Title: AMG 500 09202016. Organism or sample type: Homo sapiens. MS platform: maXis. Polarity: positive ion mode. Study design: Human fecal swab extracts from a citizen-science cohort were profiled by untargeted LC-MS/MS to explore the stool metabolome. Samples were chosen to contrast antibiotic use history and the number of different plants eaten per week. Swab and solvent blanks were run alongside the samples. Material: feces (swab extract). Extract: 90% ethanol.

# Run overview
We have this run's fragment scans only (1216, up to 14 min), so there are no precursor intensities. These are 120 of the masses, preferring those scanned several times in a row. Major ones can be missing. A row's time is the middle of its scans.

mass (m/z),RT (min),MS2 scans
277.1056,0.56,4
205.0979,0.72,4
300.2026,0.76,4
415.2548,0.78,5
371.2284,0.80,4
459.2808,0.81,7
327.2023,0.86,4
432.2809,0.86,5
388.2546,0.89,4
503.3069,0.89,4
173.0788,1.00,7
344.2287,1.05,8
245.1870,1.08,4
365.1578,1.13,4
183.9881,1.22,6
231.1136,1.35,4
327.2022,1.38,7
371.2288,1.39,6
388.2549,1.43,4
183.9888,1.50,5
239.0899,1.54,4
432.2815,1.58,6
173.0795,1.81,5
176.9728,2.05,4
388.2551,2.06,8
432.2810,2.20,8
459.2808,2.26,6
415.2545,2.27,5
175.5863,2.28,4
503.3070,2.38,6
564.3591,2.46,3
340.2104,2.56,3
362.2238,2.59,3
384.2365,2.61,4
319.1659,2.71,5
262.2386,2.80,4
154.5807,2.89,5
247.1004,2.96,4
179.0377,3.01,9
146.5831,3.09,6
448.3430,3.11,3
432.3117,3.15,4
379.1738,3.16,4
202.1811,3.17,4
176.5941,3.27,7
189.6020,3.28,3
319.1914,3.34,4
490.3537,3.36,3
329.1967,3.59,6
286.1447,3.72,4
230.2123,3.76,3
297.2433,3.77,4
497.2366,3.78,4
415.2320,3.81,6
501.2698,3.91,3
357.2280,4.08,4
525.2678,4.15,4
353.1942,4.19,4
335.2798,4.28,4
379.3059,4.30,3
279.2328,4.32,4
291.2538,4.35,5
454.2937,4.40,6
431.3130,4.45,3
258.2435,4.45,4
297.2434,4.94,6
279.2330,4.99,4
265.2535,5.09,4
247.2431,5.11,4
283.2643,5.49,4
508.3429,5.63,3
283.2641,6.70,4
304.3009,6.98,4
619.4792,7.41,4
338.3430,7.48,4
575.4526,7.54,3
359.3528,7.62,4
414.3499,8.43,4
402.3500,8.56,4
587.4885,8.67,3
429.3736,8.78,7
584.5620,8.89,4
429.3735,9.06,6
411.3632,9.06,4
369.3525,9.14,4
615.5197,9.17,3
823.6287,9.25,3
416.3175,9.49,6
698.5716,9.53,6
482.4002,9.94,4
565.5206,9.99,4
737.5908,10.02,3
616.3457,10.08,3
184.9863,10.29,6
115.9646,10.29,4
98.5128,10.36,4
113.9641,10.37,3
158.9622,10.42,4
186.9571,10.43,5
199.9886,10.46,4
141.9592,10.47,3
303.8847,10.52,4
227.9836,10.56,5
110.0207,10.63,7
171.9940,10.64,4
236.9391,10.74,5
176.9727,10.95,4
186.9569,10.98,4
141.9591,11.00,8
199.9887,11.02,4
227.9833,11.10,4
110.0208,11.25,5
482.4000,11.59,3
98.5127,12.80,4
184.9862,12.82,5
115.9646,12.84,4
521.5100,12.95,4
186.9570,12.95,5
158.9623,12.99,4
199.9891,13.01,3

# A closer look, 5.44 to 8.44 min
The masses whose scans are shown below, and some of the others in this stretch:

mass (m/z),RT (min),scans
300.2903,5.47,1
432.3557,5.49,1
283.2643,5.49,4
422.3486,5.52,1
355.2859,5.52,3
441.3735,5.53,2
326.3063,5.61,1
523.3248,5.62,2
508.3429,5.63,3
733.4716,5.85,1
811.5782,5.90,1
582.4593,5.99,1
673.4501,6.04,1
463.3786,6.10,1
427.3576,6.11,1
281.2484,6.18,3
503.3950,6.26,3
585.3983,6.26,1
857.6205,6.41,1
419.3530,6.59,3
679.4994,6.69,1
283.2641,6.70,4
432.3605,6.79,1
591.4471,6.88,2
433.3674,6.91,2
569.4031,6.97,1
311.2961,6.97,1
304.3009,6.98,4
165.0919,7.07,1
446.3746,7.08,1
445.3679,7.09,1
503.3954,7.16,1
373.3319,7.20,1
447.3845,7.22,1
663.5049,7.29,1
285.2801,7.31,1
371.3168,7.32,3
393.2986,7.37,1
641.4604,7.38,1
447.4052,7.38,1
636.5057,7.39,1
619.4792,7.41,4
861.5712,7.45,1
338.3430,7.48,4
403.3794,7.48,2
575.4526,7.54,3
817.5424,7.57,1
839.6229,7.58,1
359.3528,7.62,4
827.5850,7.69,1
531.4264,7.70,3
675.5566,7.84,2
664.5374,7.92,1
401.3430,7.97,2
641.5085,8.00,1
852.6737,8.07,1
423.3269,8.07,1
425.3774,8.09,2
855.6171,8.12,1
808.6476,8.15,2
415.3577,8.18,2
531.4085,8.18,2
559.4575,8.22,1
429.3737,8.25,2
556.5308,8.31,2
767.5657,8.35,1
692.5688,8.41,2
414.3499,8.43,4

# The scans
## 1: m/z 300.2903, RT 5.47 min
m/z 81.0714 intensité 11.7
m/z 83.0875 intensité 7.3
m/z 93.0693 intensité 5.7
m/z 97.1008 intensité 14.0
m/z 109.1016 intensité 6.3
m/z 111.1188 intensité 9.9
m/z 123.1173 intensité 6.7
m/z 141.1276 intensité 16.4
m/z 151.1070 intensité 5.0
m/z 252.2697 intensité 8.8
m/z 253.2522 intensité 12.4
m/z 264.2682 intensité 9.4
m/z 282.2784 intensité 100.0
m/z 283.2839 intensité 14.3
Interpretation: The ion is C18H38NO2+.

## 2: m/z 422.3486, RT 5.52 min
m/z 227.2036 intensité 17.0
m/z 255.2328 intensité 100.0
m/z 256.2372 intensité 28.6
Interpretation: The ion is C22H48NO6+. Much of the strong signal is not assigned to this ion.

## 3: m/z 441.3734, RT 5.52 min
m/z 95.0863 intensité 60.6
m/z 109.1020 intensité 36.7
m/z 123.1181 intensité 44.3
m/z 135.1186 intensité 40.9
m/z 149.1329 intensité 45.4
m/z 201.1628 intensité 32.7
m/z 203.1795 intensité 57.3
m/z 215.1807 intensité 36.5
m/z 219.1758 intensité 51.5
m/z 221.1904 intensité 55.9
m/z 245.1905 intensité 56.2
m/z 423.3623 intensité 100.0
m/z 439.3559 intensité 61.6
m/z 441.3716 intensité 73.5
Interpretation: The ion is C30H49O2+. Class: Prenol lipids.
Assigned peaks:
  95.0863 C7H11+
  109.1020 C8H13+
  123.1181 C9H15+
  149.1329 C11H17+
  203.1795 C15H23+
  215.1807 C16H23+
  219.1758 C15H23O+
  221.1904 C15H25O+
  245.1905 C17H25O+
  423.3623 C30H47O+ loss of H2O
  441.3716 precursor

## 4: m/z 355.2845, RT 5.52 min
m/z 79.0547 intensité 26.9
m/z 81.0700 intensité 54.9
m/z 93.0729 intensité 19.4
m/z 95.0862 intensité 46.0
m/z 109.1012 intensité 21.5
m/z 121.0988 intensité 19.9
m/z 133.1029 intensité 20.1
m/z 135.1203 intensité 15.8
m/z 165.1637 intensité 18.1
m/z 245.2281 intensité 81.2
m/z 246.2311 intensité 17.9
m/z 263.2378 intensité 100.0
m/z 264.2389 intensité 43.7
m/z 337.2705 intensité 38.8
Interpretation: The ion is C21H39O4+. A better scan would help confirm this.
Assigned peaks:
  79.0547 C6H7+
  81.0700 C6H9+
  95.0862 C7H11+
  109.1012 C8H13+
  165.1637 C12H21+
  245.2281 C18H29+
  263.2378 C18H31O+ loss of C3H8O3

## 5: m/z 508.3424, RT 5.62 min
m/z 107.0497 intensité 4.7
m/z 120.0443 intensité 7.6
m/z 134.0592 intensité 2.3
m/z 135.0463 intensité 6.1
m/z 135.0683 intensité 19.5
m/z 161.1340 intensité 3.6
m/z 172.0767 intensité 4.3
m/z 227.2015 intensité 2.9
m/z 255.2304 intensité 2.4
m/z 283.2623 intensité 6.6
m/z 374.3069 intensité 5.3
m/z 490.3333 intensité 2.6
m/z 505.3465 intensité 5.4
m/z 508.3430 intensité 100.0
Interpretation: Losses from the precursor: H2O to 490.3333. Small ions: 107.0497 C7H7O+.

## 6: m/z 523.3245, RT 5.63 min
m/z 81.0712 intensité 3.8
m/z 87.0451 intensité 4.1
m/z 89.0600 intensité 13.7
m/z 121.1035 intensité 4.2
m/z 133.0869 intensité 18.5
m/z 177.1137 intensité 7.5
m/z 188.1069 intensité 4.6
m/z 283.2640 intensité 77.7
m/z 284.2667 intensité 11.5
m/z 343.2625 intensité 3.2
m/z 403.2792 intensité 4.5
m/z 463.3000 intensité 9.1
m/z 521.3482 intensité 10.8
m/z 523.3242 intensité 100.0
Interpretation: Tentative composition C27H48NaO8+. A better scan would help confirm this.
Assigned peaks:
  87.0451 C4H7O2+
  283.2640 C18H35O2+
  343.2625 C21H36NaO2+
  523.3242 precursor

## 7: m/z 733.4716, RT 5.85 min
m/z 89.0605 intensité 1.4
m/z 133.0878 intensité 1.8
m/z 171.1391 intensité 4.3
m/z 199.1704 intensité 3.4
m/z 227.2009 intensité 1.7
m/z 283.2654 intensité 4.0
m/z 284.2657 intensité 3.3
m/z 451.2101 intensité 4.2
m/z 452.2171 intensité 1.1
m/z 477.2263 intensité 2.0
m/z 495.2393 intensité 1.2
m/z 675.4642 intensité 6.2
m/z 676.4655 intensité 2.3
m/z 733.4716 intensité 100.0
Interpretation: Small ions: 171.1391 C10H19O2+, 89.0605 C4H9O2+.

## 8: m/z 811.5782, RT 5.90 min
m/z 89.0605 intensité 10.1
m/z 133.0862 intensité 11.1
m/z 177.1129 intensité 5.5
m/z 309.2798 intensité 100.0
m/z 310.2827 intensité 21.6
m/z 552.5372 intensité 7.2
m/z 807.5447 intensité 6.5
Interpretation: Tentatively CCCCCCCCC=CCCCCCCCC(=O)OCCOCCOCCOCCOCCOCCOCCOCCOCCOCCOCCOCCO or a related isomer (C42H82O14, [M+H]+).
Assigned peaks:
  89.0605 C4H9O2+
  133.0862 C6H13O3+
  177.1129 C8H17O4+
  309.2798 C20H37O2+

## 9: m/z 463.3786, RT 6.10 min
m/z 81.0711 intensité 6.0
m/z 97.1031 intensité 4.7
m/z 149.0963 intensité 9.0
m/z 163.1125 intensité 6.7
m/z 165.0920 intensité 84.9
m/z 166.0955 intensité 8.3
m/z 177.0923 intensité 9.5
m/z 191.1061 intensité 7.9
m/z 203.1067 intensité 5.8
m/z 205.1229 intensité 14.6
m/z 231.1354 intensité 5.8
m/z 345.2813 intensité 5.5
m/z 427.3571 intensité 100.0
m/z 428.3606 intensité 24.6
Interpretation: Tentatively Cc1c(C)c2c(c(C)c1O)CCC(C)(CCCC(C)CCCC(C)(O)CCCC(C)(C)O)O2 or a related isomer (C29H50O4, [M+H]+). Class: Prenol lipids.
Candidates for C29H50O4 [M+H]+, with the chance of each:
  Cc1c(C)c2c(c(C)c1O)CCC(C)(CCCC(C)CCCC(C)(O)CCCC(C)(C)O)O2 0.37
  CC1=C(C)C(=O)C(CCC(C)(O)CCCC(C)CCCC(C)CCCC(C)(C)O)=C(C)C1=O 0.10
  Cc1c(C)c2c(c(C)c1O)CCC(C)(CCCC(C)CC(O)CC(C)CCCC(C)(C)O)O2 0.09
  Cc1c(C)c2c(c(C)c1O)CC(O)C(C)(CCCC(C)CCCC(C)CCCC(C)CO)O2 (in silico) 0.04
  something else 0.40
Assigned peaks:
  81.0711 C6H9+
  149.0963 C10H13O+
  163.1125 C11H15O+
  165.0920 C10H13O2+
  177.0923 C11H13O2+
  203.1067 C13H15O2+
  205.1229 C13H17O2+
  345.2813 C23H37O2+
  427.3571 C29H47O2+ loss of 2 H2O

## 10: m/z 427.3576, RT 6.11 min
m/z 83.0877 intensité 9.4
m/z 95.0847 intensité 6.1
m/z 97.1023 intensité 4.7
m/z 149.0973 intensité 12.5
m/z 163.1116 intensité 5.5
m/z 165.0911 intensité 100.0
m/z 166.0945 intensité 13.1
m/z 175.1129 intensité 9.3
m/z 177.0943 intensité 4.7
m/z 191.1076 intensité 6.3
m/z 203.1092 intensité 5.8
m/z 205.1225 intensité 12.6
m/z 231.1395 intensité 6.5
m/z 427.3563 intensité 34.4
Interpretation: Comes out with scan 9, and the two masses fit one molecule, C29H50O4, as [M+H]+ there and [M+H-2H2O]+ here. So this ion is probably C29H47O2+.
Candidates for C29H46O2 [M+H]+, with the chance of each:
  CC(C)=CCCC(C)=CCCC(C)CCCC1(C)CCc2c(C)c(O)c(C)c(C)c2O1 0.36
  something else 0.64
Assigned peaks:
  97.1023 C7H13+
  149.0973 C10H13O+
  163.1116 C11H15O+
  165.0911 C10H13O2+
  175.1129 C12H15O+
  191.1076 C12H15O2+
  205.1225 C13H17O2+
  231.1395 C15H19O2+
  427.3563 precursor

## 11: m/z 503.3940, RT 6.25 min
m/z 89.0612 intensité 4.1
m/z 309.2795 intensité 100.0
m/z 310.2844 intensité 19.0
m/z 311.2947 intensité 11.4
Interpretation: C28H55O7+; most likely C28H54O7 as [M+H]+. No structure assigned.
Assigned peaks:
  309.2795 C20H37O2+
  311.2947 C20H39O2+

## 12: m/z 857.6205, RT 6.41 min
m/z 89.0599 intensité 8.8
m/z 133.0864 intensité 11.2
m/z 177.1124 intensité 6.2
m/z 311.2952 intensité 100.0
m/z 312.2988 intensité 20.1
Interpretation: Tentative composition C44H89O15+.
Assigned peaks:
  89.0599 C4H9O2+
  133.0864 C6H13O3+
  177.1124 C8H17O4+
  311.2952 C20H39O2+

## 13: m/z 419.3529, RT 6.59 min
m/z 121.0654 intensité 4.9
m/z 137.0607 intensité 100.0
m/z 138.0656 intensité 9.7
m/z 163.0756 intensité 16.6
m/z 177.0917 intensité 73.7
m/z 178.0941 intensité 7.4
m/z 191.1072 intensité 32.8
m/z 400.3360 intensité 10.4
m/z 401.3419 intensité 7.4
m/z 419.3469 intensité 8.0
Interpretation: The ion is C27H47O3+.
Assigned peaks:
  121.0654 C8H9O+
  137.0607 C8H9O2+
  163.0756 C10H11O2+
  177.0917 C11H13O2+
  191.1072 C12H15O2+
  400.3360 C27H44O2+•
  401.3419 C27H45O2+ loss of H2O

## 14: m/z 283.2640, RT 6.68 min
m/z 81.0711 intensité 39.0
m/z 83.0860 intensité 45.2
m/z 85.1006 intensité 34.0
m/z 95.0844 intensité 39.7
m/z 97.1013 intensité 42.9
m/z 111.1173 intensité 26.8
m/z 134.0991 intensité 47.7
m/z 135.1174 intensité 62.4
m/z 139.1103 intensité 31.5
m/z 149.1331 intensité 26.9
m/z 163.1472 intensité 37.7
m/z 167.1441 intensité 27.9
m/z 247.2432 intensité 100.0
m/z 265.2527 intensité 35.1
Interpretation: The ion is C18H35O2+.
Assigned peaks:
  81.0711 C6H9+
  83.0860 C6H11+
  85.1006 C6H13+
  97.1013 C7H13+
  111.1173 C8H15+
  135.1174 C10H15+
  149.1331 C11H17+
  167.1441 C11H19O+
  247.2432 C18H31+ loss of 2 H2O
  265.2527 C18H33O+ loss of H2O

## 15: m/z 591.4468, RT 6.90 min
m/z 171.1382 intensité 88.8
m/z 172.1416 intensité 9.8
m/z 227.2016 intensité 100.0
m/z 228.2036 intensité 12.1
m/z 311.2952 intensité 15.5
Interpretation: Likely CCCCCCCCCCCC(=O)OCCOCCOCCOCCOCCOCCOC(=O)CCCCCCC or a close isomer (C32H62O9, [M+H]+).
Assigned peaks:
  171.1382 C10H19O2+
  227.2016 C14H27O2+
  311.2952 C20H39O2+

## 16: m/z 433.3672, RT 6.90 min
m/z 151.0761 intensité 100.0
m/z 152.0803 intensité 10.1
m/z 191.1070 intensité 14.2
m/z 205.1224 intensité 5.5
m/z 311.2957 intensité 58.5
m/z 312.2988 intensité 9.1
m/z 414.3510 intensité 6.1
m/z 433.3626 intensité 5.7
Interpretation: Tentative composition C28H49O3+.
Candidates for C28H48O3 [M+H]+, with the chance of each:
  13'-Hydroxy-gamma-tocopherol, Cc1c(O)cc2c(c1C)OC(C)(CCCC(C)CCCC(C)CCCC(C)CO)CC2 0.12
  CC1=C(C)C2(O)OC(C)(CCCC(C)CCCC(C)CCCC(C)C)CCC2=CC1=O 0.06
  beta-Tocopheryl quinone, CC1=CC(=O)C(C)=C(CCC(C)(O)CCCC(C)CCCC(C)CCCC(C)C)C1=O 0.06
  Cc1cc(O)c(C)c2c1OC(C)(CCCC(C)CCCC(C)CCCC(C)CO)CC2 (in silico) 0.05
  something else 0.71
Assigned peaks:
  151.0761 C9H11O2+
  191.1070 C12H15O2+
  205.1224 C13H17O2+
  311.2957 C20H39O2+

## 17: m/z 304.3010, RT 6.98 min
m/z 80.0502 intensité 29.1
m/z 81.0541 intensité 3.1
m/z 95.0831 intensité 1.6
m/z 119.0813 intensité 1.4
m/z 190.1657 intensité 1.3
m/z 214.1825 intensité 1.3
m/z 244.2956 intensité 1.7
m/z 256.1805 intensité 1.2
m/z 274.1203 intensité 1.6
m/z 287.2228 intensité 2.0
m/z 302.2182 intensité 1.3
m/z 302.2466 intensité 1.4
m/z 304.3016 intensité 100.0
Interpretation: The ion is C21H38N+. A better scan would help confirm this.
Assigned peaks:
  80.0502 C5H6N+
  304.3016 precursor

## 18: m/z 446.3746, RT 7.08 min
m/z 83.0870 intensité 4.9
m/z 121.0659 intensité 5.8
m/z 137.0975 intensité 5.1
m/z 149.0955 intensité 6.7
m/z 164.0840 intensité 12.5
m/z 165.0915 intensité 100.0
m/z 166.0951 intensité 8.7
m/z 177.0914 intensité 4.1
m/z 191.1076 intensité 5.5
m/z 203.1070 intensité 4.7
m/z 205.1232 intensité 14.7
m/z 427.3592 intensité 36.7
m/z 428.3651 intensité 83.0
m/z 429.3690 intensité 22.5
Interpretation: Best formula C27H47N3O2 as [M+H]+; not identified further.
Assigned peaks:
  121.0659 C8H9O+
  137.0975 C9H13O+
  164.0840 C10H12O2+•
  165.0915 C10H13O2+
  177.0914 C11H13O2+
  191.1076 C12H15O2+
  203.1070 C13H15O2+
  205.1232 C13H17O2+
  427.3592 C27H45N3O+•
  428.3651 C27H46N3O+ loss of H2O

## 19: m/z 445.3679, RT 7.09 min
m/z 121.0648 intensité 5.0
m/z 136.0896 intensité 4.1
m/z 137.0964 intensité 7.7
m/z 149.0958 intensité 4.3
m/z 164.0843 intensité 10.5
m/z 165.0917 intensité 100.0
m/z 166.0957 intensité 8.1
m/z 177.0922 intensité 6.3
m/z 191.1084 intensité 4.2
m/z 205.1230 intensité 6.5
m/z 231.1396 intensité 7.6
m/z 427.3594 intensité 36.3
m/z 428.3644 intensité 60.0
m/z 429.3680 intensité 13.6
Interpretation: The ion is C29H49O3+.
Assigned peaks:
  121.0648 C8H9O+
  137.0964 C9H13O+
  149.0958 C10H13O+
  164.0843 C10H12O2+•
  165.0917 C10H13O2+
  177.0922 C11H13O2+
  191.1084 C12H15O2+
  205.1230 C13H17O2+
  231.1396 C15H19O2+
  427.3594 C29H47O2+ loss of H2O
  428.3644 C29H48O2+•

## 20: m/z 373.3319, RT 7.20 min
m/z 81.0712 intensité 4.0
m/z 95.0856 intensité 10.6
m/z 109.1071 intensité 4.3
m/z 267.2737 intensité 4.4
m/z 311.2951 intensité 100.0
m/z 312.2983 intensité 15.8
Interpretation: C22H45O4+; most likely C22H44O4 as [M+H]+. No structure assigned. A better scan would help confirm this.
Candidates for C22H44O4 [M+H]+, with the chance of each:
  2-(2-hydroxyethoxy)ethyl octadecanoate, CCCCCCCCCCCCCCCCCC(=O)OCCOCCO 0.35
  2-(2-hydroxyethoxy)ethyl 16-methylheptadecanoate, CC(C)CCCCCCCCCCCCCCC(=O)OCCOCCO 0.15
  2-(2-hydroxyethoxy)ethyl 2-octyldecanoate, CCCCCCCCC(CCCCCCCC)C(=O)OCCOCCO 0.04
  something else 0.46
Assigned peaks:
  95.0856 C7H11+
  311.2951 C20H39O2+ loss of C2H6O2

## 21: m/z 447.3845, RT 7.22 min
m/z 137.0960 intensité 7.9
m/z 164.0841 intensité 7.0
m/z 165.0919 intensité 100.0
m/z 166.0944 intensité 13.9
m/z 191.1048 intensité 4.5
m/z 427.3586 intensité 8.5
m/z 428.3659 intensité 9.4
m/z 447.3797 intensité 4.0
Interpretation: Tentatively Cc1c(C)c2c(c(C)c1O)CCC(C)(CCCC(C)CC(O)CC(C)CCCC(C)C)O2 or a related isomer (C29H50O3, [M+H]+).
Assigned peaks:
  137.0960 C9H13O+
  165.0919 C10H13O2+
  447.3797 precursor

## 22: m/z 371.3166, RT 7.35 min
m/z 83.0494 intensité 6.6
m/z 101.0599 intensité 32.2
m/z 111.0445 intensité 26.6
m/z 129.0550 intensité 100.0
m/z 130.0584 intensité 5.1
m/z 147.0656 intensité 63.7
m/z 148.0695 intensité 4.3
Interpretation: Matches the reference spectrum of Di(2-ethylhexyl) adipate. Formula C22H42O4, ion [M+H]+, structure CCC(CCCC)COC(=O)CCCCC(=O)OCC(CC)CCCC. Isomers are not excluded.
Assigned peaks:
  101.0599 C5H9O2+
  111.0445 C6H7O2+
  129.0550 C6H9O3+
  147.0656 C6H11O4+

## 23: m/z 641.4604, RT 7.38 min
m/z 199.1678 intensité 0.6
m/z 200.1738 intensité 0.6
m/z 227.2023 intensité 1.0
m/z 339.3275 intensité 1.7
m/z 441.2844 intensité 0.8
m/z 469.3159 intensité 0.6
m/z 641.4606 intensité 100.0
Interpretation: Tentatively CCCCCCCCCCCC(=O)OCCOCCOCCOCCOCCOCCOC(=O)CCCCCCCCC or a related isomer (C34H66O9, [M+Na]+).
Assigned peaks:
  227.2023 C14H27O2+
  339.3275 C22H43O2+
  441.2844 C22H42NaO7+
  469.3159 C24H46NaO7+
  641.4606 precursor

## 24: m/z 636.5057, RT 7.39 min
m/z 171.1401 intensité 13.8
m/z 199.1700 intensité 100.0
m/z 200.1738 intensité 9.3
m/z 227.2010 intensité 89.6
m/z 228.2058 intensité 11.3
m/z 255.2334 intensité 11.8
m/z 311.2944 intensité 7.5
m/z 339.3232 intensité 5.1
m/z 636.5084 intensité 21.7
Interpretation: Appears at about the same time as scan 23, and together they fit one molecule, C34H66O9, as [M+Na]+ there and [M+NH4]+ here. Tentatively CCCCCCCCCCCC(=O)OCCOCCOCCOCCOCCOCCOC(=O)CCCCCCCCC or a related isomer (C34H66O9, [M+NH4]+).
Assigned peaks:
  199.1700 C12H23O2+
  227.2010 C14H27O2+
  255.2334 C16H31O2+
  311.2944 C20H39O2+
  636.5084 precursor

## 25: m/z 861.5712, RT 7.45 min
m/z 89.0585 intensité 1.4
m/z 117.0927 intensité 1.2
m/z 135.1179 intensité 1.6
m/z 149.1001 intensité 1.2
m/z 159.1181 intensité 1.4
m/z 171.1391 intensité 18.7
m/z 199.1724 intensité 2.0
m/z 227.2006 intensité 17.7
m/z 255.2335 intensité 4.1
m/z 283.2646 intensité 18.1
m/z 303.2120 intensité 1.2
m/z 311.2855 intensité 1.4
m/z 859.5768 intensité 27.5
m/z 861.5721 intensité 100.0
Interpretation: Small ions: 171.1391 C10H19O2+, 159.1181 C12H15+, 135.1179 C10H15+.

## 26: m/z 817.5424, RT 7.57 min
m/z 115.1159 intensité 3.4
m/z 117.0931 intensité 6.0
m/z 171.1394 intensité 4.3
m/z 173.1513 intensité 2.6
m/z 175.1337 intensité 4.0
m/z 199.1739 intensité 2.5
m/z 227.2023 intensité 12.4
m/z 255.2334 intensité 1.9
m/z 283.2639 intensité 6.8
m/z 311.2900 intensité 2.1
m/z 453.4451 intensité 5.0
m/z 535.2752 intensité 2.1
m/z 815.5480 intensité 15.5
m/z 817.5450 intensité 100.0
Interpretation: Small ions: 171.1394 C10H19O2+.

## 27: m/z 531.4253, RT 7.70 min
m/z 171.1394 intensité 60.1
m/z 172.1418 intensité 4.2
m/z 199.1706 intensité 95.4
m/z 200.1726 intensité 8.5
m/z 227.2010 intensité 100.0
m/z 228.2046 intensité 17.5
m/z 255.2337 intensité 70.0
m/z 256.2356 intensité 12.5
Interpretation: Tentative composition C30H59O7+.
Candidates for C30H58O7 [M+H]+, with the chance of each:
  CCCCCCCCCCCC(=O)OCCOCCOCCOCCOC(=O)CCCCCCCCC 0.48
  something else 0.52
Assigned peaks:
  171.1394 C10H19O2+
  199.1706 C12H23O2+
  227.2010 C14H27O2+
  255.2337 C16H31O2+

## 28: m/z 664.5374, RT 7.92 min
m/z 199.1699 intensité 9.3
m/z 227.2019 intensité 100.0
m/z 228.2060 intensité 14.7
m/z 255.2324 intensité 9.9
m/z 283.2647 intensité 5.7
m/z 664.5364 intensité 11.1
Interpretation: Tentatively CCCCCCCCCCCCCCCC(=O)OCCOCCOCCOCCOCCOCCOC(=O)CCCCCCC or a related isomer (C36H70O9, [M+NH4]+).
Candidates for C36H70O9 [M+NH4]+, with the chance of each:
  CCCCCCCCCCCCCCCC(=O)OCCOCCOCCOCCOCCOCCOC(=O)CCCCCCC 0.29
  CCCCCCCCCCCC(=O)OCCOCCOCCOCCOCCOCCOC(=O)CCCCCCCCCCC 0.28
  CCCCCCCCCCCCCC(=O)OCCOCCOCCOCCOCCOCCOC(=O)CCCCCCCCC (in silico) 0.04
  something else 0.39
Assigned peaks:
  199.1699 C12H23O2+
  227.2019 C14H27O2+
  255.2324 C16H31O2+
  283.2647 C18H35O2+
  664.5364 precursor

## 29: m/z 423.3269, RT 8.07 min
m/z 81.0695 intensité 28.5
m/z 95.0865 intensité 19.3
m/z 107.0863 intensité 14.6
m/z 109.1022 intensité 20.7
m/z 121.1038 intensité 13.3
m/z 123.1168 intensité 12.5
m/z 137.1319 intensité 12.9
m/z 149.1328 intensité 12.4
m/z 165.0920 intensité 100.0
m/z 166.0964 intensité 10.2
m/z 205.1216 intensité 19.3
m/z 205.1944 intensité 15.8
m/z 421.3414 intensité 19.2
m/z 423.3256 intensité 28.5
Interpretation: The ion is C29H43O2+.
Assigned peaks:
  81.0695 C6H9+
  95.0865 C7H11+
  107.0863 C8H11+
  109.1022 C8H13+
  123.1168 C9H15+
  149.1328 C11H17+
  165.0920 C10H13O2+
  423.3256 precursor

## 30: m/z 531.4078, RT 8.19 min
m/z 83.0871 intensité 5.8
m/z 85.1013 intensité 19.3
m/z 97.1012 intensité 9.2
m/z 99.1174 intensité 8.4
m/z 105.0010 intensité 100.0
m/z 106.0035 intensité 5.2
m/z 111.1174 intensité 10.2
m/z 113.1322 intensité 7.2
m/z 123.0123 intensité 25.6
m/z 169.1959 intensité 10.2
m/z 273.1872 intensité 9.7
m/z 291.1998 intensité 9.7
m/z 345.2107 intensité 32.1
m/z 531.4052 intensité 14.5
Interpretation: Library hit: CCCCCCCCCCCCOC(=O)CCSCCC(=O)OCCCCCCC(O)CCCCC; C30H58O5S; [M+H]+. Chain isomers are possible.
Assigned peaks:
  85.1013 C6H13+
  97.1012 C7H13+
  99.1174 C7H15+
  105.0010 C3H5O2S+
  111.1174 C8H15+
  113.1322 C8H17+
  123.0123 C3H7O3S+
  169.1959 C12H25+
  273.1872 C18H25O2+
  291.1998 C15H31O3S+
  345.2107 C18H33O4S+
  531.4052 precursor

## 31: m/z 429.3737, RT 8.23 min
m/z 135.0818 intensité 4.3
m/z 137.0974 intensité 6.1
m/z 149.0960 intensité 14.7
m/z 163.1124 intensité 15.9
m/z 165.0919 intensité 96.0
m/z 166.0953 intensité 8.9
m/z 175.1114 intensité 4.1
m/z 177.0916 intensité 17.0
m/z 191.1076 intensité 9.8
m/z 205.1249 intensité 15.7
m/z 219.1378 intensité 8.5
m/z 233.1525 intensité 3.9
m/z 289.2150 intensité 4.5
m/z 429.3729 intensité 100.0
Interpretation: The ion is C29H49O2+.
Candidates for C29H48O2 [M+H]+, with the chance of each:
  Cc1c(C)c2c(c(C)c1O)CCC(C)(C=CCC(C)CCCC(C)CCCC(C)C)O2 0.26
  something else 0.74
Assigned peaks:
  135.0818 C9H11O+
  137.0974 C9H13O+
  149.0960 C10H13O+
  163.1124 C11H15O+
  165.0919 C10H13O2+
  175.1114 C12H15O+
  177.0916 C11H13O2+
  191.1076 C12H15O2+
  219.1378 C14H19O2+
  429.3729 precursor

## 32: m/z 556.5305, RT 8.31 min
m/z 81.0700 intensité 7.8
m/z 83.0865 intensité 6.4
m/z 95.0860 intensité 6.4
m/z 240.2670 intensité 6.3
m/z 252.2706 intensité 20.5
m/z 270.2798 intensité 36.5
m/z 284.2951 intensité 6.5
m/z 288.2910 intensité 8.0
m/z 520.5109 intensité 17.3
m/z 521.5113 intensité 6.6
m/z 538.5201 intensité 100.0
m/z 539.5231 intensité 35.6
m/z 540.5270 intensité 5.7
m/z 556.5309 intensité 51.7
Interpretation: C34H70NO4+; most likely C34H69NO4 as [M+H]+. No structure assigned.
Assigned peaks:
  81.0700 C6H9+
  83.0865 C6H11+
  95.0860 C7H11+
  252.2706 C17H34N+
  270.2798 C17H36NO+
  284.2951 C18H38NO+
  288.2910 C17H38NO2+
  520.5109 C34H66NO2+ loss of 2 H2O
  538.5201 C34H68NO3+ loss of H2O
  556.5309 precursor

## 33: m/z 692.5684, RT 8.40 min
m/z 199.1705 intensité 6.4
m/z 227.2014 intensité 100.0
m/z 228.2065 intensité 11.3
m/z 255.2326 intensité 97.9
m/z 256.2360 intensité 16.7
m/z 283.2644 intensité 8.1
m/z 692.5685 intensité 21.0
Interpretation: C38H78NO9+; most likely C38H74O9 as [M+NH4]+. No structure assigned.
Candidates for C38H74O9 [M+NH4]+, with the chance of each:
  CCCCCCCCCCCCCC(=O)OCCOCCOCCOCCOCCOCCOC(=O)CCCCCCCCCCC (in silico) 0.22
  something else 0.78
Assigned peaks:
  199.1705 C12H23O2+
  227.2014 C14H27O2+
  255.2326 C16H31O2+
  283.2644 C18H35O2+
  692.5685 precursor

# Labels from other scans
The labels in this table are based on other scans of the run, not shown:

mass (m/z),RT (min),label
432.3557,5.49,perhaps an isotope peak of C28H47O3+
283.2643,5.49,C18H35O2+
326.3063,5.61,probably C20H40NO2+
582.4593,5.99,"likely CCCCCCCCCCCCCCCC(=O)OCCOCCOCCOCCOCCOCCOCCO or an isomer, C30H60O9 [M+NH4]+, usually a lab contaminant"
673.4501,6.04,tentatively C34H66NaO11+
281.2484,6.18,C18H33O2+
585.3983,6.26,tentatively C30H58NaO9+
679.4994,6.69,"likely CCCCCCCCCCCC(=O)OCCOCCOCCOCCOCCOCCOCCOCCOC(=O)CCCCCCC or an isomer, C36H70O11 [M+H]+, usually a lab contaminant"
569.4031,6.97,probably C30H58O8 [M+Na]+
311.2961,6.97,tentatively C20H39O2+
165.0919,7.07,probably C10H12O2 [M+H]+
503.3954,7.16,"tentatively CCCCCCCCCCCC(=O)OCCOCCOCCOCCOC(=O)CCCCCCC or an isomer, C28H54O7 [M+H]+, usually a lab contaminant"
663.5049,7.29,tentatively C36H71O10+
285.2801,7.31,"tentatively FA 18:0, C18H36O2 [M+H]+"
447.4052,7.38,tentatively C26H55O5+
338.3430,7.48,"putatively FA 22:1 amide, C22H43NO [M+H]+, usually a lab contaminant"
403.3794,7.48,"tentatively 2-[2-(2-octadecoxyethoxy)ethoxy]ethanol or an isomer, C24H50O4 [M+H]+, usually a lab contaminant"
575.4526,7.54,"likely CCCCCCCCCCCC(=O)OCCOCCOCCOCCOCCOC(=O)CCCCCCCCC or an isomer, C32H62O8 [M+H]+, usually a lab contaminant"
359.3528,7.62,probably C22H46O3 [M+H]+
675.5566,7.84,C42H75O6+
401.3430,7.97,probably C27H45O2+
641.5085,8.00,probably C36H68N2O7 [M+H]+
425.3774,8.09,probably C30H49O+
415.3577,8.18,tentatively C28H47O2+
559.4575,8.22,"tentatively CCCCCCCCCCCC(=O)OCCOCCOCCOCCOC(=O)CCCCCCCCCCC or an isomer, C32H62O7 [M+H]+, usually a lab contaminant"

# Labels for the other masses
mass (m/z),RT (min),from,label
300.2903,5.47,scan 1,probably C18H38NO2+
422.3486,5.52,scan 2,probably C22H48NO6+ (the spectrum may be mixed)
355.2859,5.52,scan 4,probably C21H39O4+
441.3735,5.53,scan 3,C30H49O2+
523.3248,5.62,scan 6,tentatively C27H48NaO8+
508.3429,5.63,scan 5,unknown
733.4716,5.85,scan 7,unknown
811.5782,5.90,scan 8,"tentatively CCCCCCCCC=CCCCCCCCC(=O)OCCOCCOCCOCCOCCOCCOCCOCCOCCOCCOCCOCCO or an isomer, C42H82O14 [M+H]+, usually a lab contaminant"
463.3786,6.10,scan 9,"tentatively Cc1c(C)c2c(c(C)c1O)CCC(C)(CCCC(C)CCCC(C)(O)CCCC(C)(C)O)O2 or an isomer, C29H50O4 [M+H]+"
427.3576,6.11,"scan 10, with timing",probably [M+H-2H2O]+ of the molecule that gives 463.3786 (C29H50O4)
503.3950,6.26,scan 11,probably C28H54O7 [M+H]+
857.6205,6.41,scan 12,tentatively C44H89O15+
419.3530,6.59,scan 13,C27H47O3+
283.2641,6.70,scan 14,C18H35O2+
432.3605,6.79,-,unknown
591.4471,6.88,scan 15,"likely CCCCCCCCCCCC(=O)OCCOCCOCCOCCOCCOCCOC(=O)CCCCCCC or an isomer, C32H62O9 [M+H]+, usually a lab contaminant"
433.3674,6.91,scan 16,tentatively C28H49O3+
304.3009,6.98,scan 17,probably C21H38N+
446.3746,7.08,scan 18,probably C27H47N3O2 [M+H]+
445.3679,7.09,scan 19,C29H49O3+
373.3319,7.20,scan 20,probably C22H44O4 [M+H]+
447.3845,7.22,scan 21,"tentatively Cc1c(C)c2c(c(C)c1O)CCC(C)(CCCC(C)CC(O)CC(C)CCCC(C)C)O2 or an isomer, C29H50O3 [M+H]+"
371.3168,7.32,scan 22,"putatively Di(2-ethylhexyl) adipate, C22H42O4 [M+H]+, usually a lab contaminant"
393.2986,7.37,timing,"probably [M+Na]+ of the molecule that gives 371.3168 (putatively Di(2-ethylhexyl) adipate), usually a lab contaminant"
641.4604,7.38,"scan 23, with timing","probably [M+Na]+ of the molecule that gives 636.5057 (C34H66O9), usually a lab contaminant"
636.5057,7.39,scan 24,"tentatively CCCCCCCCCCCC(=O)OCCOCCOCCOCCOCCOCCOC(=O)CCCCCCCCC or an isomer, C34H66O9 [M+NH4]+, usually a lab contaminant"
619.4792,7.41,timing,"probably [M+H]+ of the molecule that gives 636.5057 (C34H66O9), usually a lab contaminant"
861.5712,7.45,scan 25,unknown
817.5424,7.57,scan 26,unknown
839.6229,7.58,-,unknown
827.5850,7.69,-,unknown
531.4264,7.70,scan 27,tentatively C30H59O7+
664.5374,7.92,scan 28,"tentatively CCCCCCCCCCCCCCCC(=O)OCCOCCOCCOCCOCCOCCOC(=O)CCCCCCC or an isomer, C36H70O9 [M+NH4]+, usually a lab contaminant"
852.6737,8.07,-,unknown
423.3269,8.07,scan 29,C29H43O2+
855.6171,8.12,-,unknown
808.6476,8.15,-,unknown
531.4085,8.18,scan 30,"putatively CCCCCCCCCCCCOC(=O)CCSCCC(=O)OCCCCCCC(O)CCCCC or an isomer, C30H58O5S [M+H]+, usually a lab contaminant"
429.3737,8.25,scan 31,C29H49O2+
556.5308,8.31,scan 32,probably C34H69NO4 [M+H]+
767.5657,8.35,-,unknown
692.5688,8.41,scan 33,probably C38H74O9 [M+NH4]+
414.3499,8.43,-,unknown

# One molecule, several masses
- At 6.10 min, 2 masses probably come from one molecule, tentatively Cc1c(C)c2c(c(C)c1O)CCC(C)(CCCC(C)CCCC(C)(O)CCCC(C)(C)O)O2 or an isomer (C29H50O4): 463.3786 [M+H]+ and 427.3576 [M+H-2H2O]+.
- At 7.32 min, 2 masses probably come from one molecule, putatively Di(2-ethylhexyl) adipate (C22H42O4), usually a lab contaminant: 371.3168 [M+H]+ and 393.2986 [M+Na]+.
- At 7.39 min, 3 masses probably come from one molecule, tentatively CCCCCCCCCCCC(=O)OCCOCCOCCOCCOCCOCCOC(=O)CCCCCCCCC or an isomer (C34H66O9), usually a lab contaminant: 636.5057 [M+NH4]+, 619.4792 [M+H]+ and 641.4604 [M+Na]+.